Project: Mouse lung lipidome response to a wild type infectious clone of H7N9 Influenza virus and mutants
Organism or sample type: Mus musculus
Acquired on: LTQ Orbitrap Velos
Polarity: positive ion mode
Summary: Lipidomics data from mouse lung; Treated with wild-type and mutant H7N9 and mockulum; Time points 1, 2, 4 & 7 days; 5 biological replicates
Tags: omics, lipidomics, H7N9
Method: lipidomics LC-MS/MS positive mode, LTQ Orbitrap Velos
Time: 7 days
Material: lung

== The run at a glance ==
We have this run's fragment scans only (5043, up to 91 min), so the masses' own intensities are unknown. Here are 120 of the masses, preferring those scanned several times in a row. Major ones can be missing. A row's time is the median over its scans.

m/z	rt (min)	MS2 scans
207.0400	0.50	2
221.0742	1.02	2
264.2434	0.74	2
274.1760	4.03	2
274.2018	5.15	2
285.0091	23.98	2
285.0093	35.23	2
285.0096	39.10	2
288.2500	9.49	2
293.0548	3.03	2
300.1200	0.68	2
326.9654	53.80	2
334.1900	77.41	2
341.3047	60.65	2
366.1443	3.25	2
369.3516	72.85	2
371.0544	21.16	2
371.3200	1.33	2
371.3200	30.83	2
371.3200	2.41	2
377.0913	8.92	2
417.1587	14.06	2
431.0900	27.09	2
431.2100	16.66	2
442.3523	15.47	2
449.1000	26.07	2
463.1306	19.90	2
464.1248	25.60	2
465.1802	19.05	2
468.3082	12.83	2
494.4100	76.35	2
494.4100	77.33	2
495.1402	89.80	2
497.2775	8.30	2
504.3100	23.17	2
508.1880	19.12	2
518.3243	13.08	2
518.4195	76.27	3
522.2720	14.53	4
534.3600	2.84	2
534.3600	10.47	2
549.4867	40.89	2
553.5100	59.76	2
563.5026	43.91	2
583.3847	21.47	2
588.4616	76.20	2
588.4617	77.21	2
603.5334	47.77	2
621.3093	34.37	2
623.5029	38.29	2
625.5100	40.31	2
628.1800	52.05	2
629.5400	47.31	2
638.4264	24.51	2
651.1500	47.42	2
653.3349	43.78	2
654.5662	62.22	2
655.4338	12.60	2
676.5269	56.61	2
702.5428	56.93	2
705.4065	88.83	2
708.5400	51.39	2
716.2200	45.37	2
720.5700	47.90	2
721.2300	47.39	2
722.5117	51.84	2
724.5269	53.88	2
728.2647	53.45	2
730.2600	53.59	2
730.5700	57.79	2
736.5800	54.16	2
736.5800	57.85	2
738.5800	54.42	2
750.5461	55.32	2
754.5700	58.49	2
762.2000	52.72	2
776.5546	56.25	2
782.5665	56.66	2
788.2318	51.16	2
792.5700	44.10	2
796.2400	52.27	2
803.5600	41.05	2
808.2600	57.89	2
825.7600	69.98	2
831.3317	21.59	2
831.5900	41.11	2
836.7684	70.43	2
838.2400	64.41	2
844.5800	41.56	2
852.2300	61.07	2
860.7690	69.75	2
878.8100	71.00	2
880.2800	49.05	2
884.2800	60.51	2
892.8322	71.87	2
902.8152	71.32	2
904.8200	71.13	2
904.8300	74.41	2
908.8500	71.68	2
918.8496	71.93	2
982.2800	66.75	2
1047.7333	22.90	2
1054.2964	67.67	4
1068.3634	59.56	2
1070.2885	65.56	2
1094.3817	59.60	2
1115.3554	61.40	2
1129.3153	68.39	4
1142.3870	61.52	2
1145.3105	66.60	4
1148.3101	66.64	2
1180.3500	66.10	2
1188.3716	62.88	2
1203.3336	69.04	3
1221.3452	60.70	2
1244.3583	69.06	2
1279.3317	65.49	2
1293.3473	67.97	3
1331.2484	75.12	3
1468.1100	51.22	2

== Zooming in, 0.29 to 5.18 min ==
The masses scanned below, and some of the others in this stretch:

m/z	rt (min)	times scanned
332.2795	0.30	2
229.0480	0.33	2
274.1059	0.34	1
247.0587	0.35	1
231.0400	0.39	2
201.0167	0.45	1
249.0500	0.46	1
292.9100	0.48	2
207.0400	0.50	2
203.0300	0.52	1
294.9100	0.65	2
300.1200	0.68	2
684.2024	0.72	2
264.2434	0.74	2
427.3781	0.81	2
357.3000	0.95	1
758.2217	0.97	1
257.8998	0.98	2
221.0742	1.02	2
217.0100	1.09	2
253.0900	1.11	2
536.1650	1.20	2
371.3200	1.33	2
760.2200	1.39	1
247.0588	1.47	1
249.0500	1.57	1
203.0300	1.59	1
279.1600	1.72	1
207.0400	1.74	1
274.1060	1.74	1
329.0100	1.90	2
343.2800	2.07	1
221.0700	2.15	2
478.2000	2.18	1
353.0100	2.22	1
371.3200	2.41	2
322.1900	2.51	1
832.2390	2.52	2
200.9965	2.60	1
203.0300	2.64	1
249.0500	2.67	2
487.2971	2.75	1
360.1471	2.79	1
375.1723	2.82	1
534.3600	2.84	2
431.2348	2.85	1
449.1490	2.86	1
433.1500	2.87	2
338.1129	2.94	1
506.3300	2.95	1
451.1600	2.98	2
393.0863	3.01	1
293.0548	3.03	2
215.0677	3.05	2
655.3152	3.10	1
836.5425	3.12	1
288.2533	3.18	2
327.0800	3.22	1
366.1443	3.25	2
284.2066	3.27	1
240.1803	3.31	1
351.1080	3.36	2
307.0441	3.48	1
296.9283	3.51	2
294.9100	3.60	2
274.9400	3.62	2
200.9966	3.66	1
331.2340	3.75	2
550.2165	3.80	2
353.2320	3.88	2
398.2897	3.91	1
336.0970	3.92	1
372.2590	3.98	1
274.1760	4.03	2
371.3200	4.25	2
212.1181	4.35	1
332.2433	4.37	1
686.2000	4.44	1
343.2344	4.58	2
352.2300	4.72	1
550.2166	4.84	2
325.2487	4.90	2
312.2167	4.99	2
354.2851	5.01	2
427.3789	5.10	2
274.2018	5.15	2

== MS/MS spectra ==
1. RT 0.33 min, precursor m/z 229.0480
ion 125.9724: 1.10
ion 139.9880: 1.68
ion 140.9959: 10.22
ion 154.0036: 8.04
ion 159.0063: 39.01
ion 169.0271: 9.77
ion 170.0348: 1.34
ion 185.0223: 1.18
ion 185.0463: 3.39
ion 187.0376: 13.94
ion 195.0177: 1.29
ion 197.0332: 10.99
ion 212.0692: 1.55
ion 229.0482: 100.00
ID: Probably not a sample metabolite as such: nickel adduct ion, NiC8H15N2O2+. (p = 0.63)

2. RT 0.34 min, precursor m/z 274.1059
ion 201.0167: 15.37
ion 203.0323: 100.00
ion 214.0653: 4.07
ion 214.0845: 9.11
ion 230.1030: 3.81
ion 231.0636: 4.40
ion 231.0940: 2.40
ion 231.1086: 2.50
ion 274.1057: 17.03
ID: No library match. No confident formula.

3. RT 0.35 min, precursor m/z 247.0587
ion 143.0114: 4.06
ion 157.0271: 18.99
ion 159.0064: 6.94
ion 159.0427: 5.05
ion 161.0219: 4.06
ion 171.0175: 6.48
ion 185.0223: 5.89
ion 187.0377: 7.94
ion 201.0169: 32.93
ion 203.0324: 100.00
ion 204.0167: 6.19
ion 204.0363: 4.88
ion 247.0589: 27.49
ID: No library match. Formula candidates: C7H12N4O4P+ 0.57. Top candidate: [M+H]+ of C7H11N4O4P. Assuming C7H12N4O4P+: peaks explained: 204.0167 C5H7N3O4P+, 203.0324 C5H8N4O3P+, 201.0169 C5H6N4O3P+. Neutral losses: C2H6O to 201.0169.

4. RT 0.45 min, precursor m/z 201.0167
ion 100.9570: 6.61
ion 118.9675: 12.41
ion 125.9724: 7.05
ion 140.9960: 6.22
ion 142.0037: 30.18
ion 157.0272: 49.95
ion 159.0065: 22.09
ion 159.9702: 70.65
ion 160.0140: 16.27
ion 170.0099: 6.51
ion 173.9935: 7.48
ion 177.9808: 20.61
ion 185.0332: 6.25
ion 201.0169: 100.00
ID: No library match. No confident formula. Neutral losses: C2H2O to 159.0065, CO2 to 157.0272.

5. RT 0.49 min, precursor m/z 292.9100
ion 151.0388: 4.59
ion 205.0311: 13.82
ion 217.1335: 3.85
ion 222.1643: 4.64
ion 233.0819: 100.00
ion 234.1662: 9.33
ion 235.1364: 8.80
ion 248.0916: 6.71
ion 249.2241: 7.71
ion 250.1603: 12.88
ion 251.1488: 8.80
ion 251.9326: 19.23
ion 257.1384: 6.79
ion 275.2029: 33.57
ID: Likely inorganic or metal-containing ion. This scan alone may not settle the call. (p = 0.78)

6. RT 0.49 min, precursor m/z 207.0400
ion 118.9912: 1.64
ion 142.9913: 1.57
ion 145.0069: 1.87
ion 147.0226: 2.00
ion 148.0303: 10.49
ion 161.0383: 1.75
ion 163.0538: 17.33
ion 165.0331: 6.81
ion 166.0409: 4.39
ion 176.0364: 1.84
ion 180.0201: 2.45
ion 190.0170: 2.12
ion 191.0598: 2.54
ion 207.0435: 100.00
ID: Likely metal adduct ion. (p = 0.54)

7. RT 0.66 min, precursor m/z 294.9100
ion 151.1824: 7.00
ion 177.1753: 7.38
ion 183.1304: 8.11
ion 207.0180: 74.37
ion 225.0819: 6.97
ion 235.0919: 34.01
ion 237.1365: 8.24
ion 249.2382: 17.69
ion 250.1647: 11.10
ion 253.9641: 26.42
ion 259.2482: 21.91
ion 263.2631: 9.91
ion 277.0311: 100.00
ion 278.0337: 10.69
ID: Likely inorganic or metal-containing ion. This scan alone may not settle the call. (p = 0.78)

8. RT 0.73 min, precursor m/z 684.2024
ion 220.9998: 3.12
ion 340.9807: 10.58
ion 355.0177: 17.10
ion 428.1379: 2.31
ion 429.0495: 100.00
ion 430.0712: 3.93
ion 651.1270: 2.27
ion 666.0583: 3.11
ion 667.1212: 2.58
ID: Likely siloxane background ion. This scan alone may not settle the call. (p = 0.93)

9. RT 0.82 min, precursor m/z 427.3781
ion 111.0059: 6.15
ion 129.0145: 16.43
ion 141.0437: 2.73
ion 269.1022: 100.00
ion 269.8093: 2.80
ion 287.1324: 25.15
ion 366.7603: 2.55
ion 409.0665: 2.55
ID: Ion formula C26H51O4+; adduct and structure open. This scan alone may not settle the call. Some main peaks are unassigned, so the spectrum may be mixed.

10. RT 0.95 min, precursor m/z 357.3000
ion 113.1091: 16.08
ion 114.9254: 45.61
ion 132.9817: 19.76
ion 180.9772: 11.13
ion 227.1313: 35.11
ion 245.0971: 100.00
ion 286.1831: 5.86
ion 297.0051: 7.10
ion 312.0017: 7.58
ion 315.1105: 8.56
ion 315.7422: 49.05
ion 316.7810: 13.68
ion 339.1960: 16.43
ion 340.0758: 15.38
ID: Ion formula probably C21H41O4+. This scan alone may not settle the call. Some main peaks are unassigned, so the spectrum may be mixed.

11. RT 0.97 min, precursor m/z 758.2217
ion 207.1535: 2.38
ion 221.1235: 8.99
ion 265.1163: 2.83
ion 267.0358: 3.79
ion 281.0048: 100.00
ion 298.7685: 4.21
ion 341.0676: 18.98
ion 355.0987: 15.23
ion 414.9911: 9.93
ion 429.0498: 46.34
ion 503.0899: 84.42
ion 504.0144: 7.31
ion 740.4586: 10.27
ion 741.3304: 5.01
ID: Likely siloxane background ion. This scan alone may not settle the call. (p = 0.93)

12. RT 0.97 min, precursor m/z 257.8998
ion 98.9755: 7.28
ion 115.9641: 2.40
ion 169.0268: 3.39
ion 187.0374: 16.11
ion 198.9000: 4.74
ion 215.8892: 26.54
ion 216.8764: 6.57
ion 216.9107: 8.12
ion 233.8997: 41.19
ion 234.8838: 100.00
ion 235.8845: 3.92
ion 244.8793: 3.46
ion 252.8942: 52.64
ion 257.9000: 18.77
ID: Likely inorganic or metal-containing ion. (p = 0.80)

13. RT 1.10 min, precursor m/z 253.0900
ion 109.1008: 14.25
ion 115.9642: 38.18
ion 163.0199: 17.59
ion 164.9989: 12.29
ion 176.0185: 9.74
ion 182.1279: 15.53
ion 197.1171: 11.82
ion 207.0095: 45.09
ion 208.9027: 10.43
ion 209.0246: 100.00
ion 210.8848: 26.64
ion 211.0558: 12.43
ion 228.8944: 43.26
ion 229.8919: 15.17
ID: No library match. No confident formula. Small ions: 109.1008 C8H13+.

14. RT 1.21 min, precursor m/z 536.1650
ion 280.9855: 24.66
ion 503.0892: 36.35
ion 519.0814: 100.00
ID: Likely siloxane background ion. This scan alone may not settle the call. (p = 0.93)

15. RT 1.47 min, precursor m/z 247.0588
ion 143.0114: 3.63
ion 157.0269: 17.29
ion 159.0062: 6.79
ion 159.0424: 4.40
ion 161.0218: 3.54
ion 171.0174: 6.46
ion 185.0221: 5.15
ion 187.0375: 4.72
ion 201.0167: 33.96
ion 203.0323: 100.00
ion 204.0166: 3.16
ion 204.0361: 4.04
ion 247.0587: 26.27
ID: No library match. Formula candidates: C7H12N4O4P+ 0.53. Top candidate: [M+H]+ of C7H11N4O4P. Assuming C7H12N4O4P+: assigned ions: 203.0323 C5H8N4O3P+, 201.0167 C5H6N4O3P+. Neutral losses: C2H6O to 201.0167.

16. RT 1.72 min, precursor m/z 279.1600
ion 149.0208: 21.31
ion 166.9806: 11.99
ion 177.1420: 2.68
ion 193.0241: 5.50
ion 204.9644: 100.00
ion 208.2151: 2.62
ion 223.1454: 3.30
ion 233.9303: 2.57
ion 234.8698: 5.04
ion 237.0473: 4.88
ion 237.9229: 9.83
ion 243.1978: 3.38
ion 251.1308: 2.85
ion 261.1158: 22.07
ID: Ion formula probably C16H23O4+. This scan alone may not settle the call. Some main peaks are unassigned, so the spectrum may be mixed.

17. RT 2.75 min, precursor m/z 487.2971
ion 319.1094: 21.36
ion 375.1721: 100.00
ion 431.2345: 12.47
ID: Likely formula C29H43O4P ([M+H]+, ion C29H44O4P+). (p = 0.94). Likely class: Organic phosphoric acids and derivatives.
Chance of each structure for C29H43O4P [M+H]+: CC(C)(C)c1cc2c(c(C(C)(C)C)c1)OP(=O)(O)Oc1c(cc(C(C)(C)C)cc1C(C)(C)C)C2: 0.33 | CC(C)(C)c1ccc2c(C(C)(C)C)c1Cc1c(C(C)(C)C)ccc(c1C(C)(C)C)OP(=O)(O)O2: 0.04 | COP1(=O)Oc2c(cc(C(C)(C)C)cc2C(C)(C)C)-c2cc(C(C)(C)C)cc(C(C)(C)C)c2O1: 0.04 | CC(C)(C)c1cc2c(c(C(C)(C)C)c1)Cc1c(cc(C(C)(C)C)cc1C(C)(C)C)OP(=O)(O)O2: 0.04 | not listed: 0.55
Peaks: 431.2345 = C25H36O4P+ (C4H8 lost) | 375.1721 = C21H28O4P+ | 319.1094 = C17H20O4P+

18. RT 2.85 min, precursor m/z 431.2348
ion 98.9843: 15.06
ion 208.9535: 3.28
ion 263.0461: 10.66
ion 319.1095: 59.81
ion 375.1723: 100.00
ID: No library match. Formula candidates: C25H36O4P+ 0.13. Neutral losses: C4H8 to 375.1723.

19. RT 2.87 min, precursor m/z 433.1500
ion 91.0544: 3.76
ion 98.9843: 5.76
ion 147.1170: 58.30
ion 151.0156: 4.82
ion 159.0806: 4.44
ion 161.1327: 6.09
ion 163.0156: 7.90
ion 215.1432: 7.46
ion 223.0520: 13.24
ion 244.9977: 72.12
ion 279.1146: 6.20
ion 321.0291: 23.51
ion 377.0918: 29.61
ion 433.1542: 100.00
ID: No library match. No confident formula. Small ions: 161.1327 C12H17+, 147.1170 C11H15+, 91.0544 C7H7+.

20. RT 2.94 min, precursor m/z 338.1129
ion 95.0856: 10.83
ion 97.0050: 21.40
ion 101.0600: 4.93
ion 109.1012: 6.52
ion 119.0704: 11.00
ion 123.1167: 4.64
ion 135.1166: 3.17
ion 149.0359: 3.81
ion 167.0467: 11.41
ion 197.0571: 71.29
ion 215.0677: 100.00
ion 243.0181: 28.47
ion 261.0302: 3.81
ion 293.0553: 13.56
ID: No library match. No confident formula. Neutral losses: C2H7N to 293.0553. Small ions: 119.0704 C5H11O3+, 109.1012 C8H13+, 95.0856 C7H11+.

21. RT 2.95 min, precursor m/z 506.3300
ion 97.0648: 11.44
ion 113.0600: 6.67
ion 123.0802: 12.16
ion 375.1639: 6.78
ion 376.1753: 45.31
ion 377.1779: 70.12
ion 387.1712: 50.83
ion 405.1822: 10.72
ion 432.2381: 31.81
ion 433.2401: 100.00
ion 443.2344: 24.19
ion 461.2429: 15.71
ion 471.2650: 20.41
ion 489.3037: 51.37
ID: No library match. Formula candidates: C29H48NO4S+ 0.15. Neutral losses: NH3 to 489.3037. Small ions: 113.0600 C6H9O2+, 97.0648 C6H9O+.

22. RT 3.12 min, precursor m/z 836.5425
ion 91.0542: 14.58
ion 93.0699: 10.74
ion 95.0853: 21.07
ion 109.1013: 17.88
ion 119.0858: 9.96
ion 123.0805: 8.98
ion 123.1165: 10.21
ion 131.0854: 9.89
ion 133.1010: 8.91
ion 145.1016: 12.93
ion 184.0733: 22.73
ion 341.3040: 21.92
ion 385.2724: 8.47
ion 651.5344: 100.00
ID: Lipid: PS 40:6 (C46H78NO10P, [M+H]+). Sum composition; the individual chains are not resolved.
Peaks: 341.3040 = C21H41O3+ | 145.1016 = C11H13+ | 133.1010 = C10H13+ | 131.0854 = C10H11+ | 123.1165 = C9H15+ | 123.0805 = C8H11O+ | 119.0858 = C9H11+ | 109.1013 = C8H13+ | 95.0853 = C7H11+ | 93.0699 = C7H9+ | 91.0542 = C7H7+

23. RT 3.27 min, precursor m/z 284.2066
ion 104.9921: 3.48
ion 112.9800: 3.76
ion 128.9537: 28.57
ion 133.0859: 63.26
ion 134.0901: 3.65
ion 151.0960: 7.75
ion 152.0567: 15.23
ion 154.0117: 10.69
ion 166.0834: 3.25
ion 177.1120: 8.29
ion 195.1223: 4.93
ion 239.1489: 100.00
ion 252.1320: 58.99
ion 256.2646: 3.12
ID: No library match. No confident formula. Neutral losses: C2H7N to 239.1489.

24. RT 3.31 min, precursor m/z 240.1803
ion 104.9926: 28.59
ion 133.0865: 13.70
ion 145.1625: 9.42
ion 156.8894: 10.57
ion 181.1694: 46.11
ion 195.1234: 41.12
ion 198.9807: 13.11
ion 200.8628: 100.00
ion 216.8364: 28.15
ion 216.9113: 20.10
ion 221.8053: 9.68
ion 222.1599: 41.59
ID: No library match. No confident formula. Neutral losses: C2H7N to 195.1234.

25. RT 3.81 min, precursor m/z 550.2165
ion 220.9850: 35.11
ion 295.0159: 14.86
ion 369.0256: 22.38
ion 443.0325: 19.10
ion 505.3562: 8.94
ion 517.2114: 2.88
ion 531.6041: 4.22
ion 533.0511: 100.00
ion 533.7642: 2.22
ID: Likely siloxane background ion. This scan alone may not settle the call. (p = 0.93)

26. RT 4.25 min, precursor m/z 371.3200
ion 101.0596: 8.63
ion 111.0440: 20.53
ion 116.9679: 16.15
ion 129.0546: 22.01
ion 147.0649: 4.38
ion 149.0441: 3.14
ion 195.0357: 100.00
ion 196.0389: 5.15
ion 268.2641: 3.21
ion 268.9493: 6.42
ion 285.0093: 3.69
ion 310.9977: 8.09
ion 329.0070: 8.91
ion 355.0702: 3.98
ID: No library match. No confident formula. Small ions: 129.0546 C6H9O3+, 111.0440 C6H7O2+, 101.0596 C5H9O2+.

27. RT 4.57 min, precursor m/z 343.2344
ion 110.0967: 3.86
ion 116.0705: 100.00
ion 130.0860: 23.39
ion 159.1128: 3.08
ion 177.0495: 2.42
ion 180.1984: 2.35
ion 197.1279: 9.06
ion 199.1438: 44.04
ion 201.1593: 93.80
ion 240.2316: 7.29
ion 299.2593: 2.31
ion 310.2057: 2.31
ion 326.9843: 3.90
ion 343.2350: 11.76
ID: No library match. Formula candidates: C16H31N4O4+ 0.13. Small ions: 116.0705 C5H10NO2+.

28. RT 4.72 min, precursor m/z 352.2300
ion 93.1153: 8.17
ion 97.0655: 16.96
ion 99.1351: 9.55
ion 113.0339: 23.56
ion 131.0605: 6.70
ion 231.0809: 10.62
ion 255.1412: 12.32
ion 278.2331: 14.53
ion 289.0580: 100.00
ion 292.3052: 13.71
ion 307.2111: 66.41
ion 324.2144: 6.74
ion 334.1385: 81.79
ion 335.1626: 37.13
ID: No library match. No confident formula. Small ions: 131.0605 C8H7N2+, 113.0339 C4H5N2O2+, 97.0655 C6H9O+.

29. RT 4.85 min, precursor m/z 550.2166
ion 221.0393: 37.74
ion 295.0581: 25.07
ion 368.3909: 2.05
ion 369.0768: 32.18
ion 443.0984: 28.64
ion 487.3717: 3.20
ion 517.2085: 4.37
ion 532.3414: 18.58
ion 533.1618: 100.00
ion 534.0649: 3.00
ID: Likely siloxane background ion. This scan alone may not settle the call. (p = 0.93)

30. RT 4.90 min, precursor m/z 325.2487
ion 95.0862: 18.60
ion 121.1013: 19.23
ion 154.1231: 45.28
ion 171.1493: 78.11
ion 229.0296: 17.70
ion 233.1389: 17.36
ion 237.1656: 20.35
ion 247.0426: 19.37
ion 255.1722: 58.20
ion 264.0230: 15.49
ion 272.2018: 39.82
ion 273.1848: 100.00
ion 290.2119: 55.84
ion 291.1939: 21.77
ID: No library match. No confident formula. Neutral losses: H2O + NH3 to 290.2119. Small ions: 171.1493 C9H19N2O+, 154.1231 C9H16NO+, 121.1013 C9H13+, 95.0862 C7H11+.

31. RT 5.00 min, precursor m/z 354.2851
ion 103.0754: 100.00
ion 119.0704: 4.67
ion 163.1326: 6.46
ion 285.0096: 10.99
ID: Ion formula probably C17H40NO6+. (p = 0.68). Likely class: Organooxygen compounds.
Chance of each structure for C17H36O6 [M+NH4]+: CCCCOCCOCCOCOCCOCCOCCCC: 0.50 | not listed: 0.50
Peaks: 163.1326 = C8H19O3+ | 119.0704 = C5H11O3+ | 103.0754 = C5H11O2+

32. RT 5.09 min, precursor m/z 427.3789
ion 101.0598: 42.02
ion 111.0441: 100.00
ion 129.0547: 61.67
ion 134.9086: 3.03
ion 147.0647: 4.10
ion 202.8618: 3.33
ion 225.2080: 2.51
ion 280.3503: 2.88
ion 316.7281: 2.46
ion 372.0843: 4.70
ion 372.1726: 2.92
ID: Likely formula C26H50O4 ([M+H]+, ion C26H51O4+). (p = 0.99). Likely class: Fatty Acyls.
Chance of each structure for C26H50O4 [M+H]+: bis(8-methylnonyl) hexanedioate, CC(C)CCCCCCCOC(=O)CCCCC(=O)OCCCCCCCC(C)C: 0.21 | didecyl hexanedioate, CCCCCCCCCCOC(=O)CCCCC(=O)OCCCCCCCCCC: 0.08 | bis(5-methyl-2-propan-2-ylhexyl) hexanedioate, CC(C)CCC(COC(=O)CCCCC(=O)OCC(CCC(C)C)C(C)C)C(C)C: 0.03 | not listed: 0.68
Peaks: 147.0647 = C6H11O4+ | 129.0547 = C6H9O3+ | 111.0441 = C6H7O2+ | 101.0598 = C5H9O2+

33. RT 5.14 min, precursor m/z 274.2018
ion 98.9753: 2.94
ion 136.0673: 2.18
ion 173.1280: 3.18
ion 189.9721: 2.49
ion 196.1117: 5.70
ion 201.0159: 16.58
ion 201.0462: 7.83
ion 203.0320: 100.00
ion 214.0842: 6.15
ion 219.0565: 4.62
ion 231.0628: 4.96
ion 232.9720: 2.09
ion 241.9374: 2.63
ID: Ion formula probably C14H28NO4+. This scan alone may not settle the call.

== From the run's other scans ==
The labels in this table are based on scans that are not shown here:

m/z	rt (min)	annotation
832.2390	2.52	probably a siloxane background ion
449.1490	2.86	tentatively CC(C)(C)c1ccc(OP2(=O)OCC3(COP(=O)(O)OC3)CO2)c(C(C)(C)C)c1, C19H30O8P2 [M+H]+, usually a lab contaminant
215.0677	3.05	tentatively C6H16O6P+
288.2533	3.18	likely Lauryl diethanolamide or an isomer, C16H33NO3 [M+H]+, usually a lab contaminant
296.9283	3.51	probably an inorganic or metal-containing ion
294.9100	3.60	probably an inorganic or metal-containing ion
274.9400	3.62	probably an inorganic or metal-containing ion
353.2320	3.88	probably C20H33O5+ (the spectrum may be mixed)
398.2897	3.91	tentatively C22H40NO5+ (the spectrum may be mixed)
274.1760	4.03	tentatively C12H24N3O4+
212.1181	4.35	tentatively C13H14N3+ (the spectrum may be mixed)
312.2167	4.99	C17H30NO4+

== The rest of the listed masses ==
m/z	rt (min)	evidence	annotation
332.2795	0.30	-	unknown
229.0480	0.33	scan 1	probably a nickel adduct ion
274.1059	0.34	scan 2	unknown
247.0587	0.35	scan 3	unknown
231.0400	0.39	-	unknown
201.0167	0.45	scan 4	unknown
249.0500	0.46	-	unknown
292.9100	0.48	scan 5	probably an inorganic or metal-containing ion
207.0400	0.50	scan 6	probably a metal adduct ion
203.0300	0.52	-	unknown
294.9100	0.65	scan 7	probably an inorganic or metal-containing ion
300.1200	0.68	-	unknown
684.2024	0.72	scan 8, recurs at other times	probably a siloxane background ion (perhaps background, or a peak's tail)
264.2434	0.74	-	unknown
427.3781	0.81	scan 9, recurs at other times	probably C26H51O4+ (the spectrum may be mixed) (perhaps background, or a peak's tail)
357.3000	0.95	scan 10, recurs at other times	tentatively C21H41O4+ (the spectrum may be mixed) (perhaps background, or a peak's tail)
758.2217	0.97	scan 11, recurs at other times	probably a siloxane background ion (perhaps background, or a peak's tail)
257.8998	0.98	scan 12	probably an inorganic or metal-containing ion
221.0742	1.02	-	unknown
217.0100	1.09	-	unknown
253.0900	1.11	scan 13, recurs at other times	unknown (perhaps background, or a peak's tail)
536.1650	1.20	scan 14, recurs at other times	probably a siloxane background ion (perhaps background, or a peak's tail)
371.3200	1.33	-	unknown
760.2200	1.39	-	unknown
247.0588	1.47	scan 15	unknown
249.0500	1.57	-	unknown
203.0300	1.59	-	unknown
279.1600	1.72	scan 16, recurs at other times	tentatively C16H23O4+ (the spectrum may be mixed) (perhaps background, or a peak's tail)
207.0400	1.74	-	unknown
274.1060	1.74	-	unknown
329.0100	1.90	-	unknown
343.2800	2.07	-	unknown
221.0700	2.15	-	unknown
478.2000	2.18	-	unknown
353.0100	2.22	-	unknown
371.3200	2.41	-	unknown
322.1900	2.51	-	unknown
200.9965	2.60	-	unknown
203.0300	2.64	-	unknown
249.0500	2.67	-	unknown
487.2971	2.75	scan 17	probably C29H43O4P [M+H]+
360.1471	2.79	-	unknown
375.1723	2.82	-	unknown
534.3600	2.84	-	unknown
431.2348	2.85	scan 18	unknown
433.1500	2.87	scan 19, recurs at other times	unknown (perhaps background, or a peak's tail)
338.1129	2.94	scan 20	unknown
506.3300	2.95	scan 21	unknown
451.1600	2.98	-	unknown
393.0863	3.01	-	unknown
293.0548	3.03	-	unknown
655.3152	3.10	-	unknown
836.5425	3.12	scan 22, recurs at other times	PS 40:6, C46H78NO10P [M+H]+ (perhaps background, or a peak's tail)
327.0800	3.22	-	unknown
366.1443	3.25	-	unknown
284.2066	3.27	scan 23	unknown
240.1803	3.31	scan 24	unknown
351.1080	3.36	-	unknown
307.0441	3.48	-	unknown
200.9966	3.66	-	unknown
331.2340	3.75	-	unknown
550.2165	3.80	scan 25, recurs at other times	probably a siloxane background ion (perhaps background, or a peak's tail)
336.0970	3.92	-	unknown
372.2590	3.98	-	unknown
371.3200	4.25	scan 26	unknown
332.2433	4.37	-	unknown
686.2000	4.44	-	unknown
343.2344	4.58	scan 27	unknown
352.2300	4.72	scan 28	unknown
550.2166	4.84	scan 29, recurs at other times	probably a siloxane background ion (perhaps background, or a peak's tail)
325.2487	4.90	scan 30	unknown
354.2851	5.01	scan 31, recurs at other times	tentatively C17H40NO6+ (perhaps background, or a peak's tail)
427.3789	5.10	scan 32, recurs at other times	probably C26H50O4 [M+H]+ (perhaps background, or a peak's tail)
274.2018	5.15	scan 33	tentatively C14H28NO4+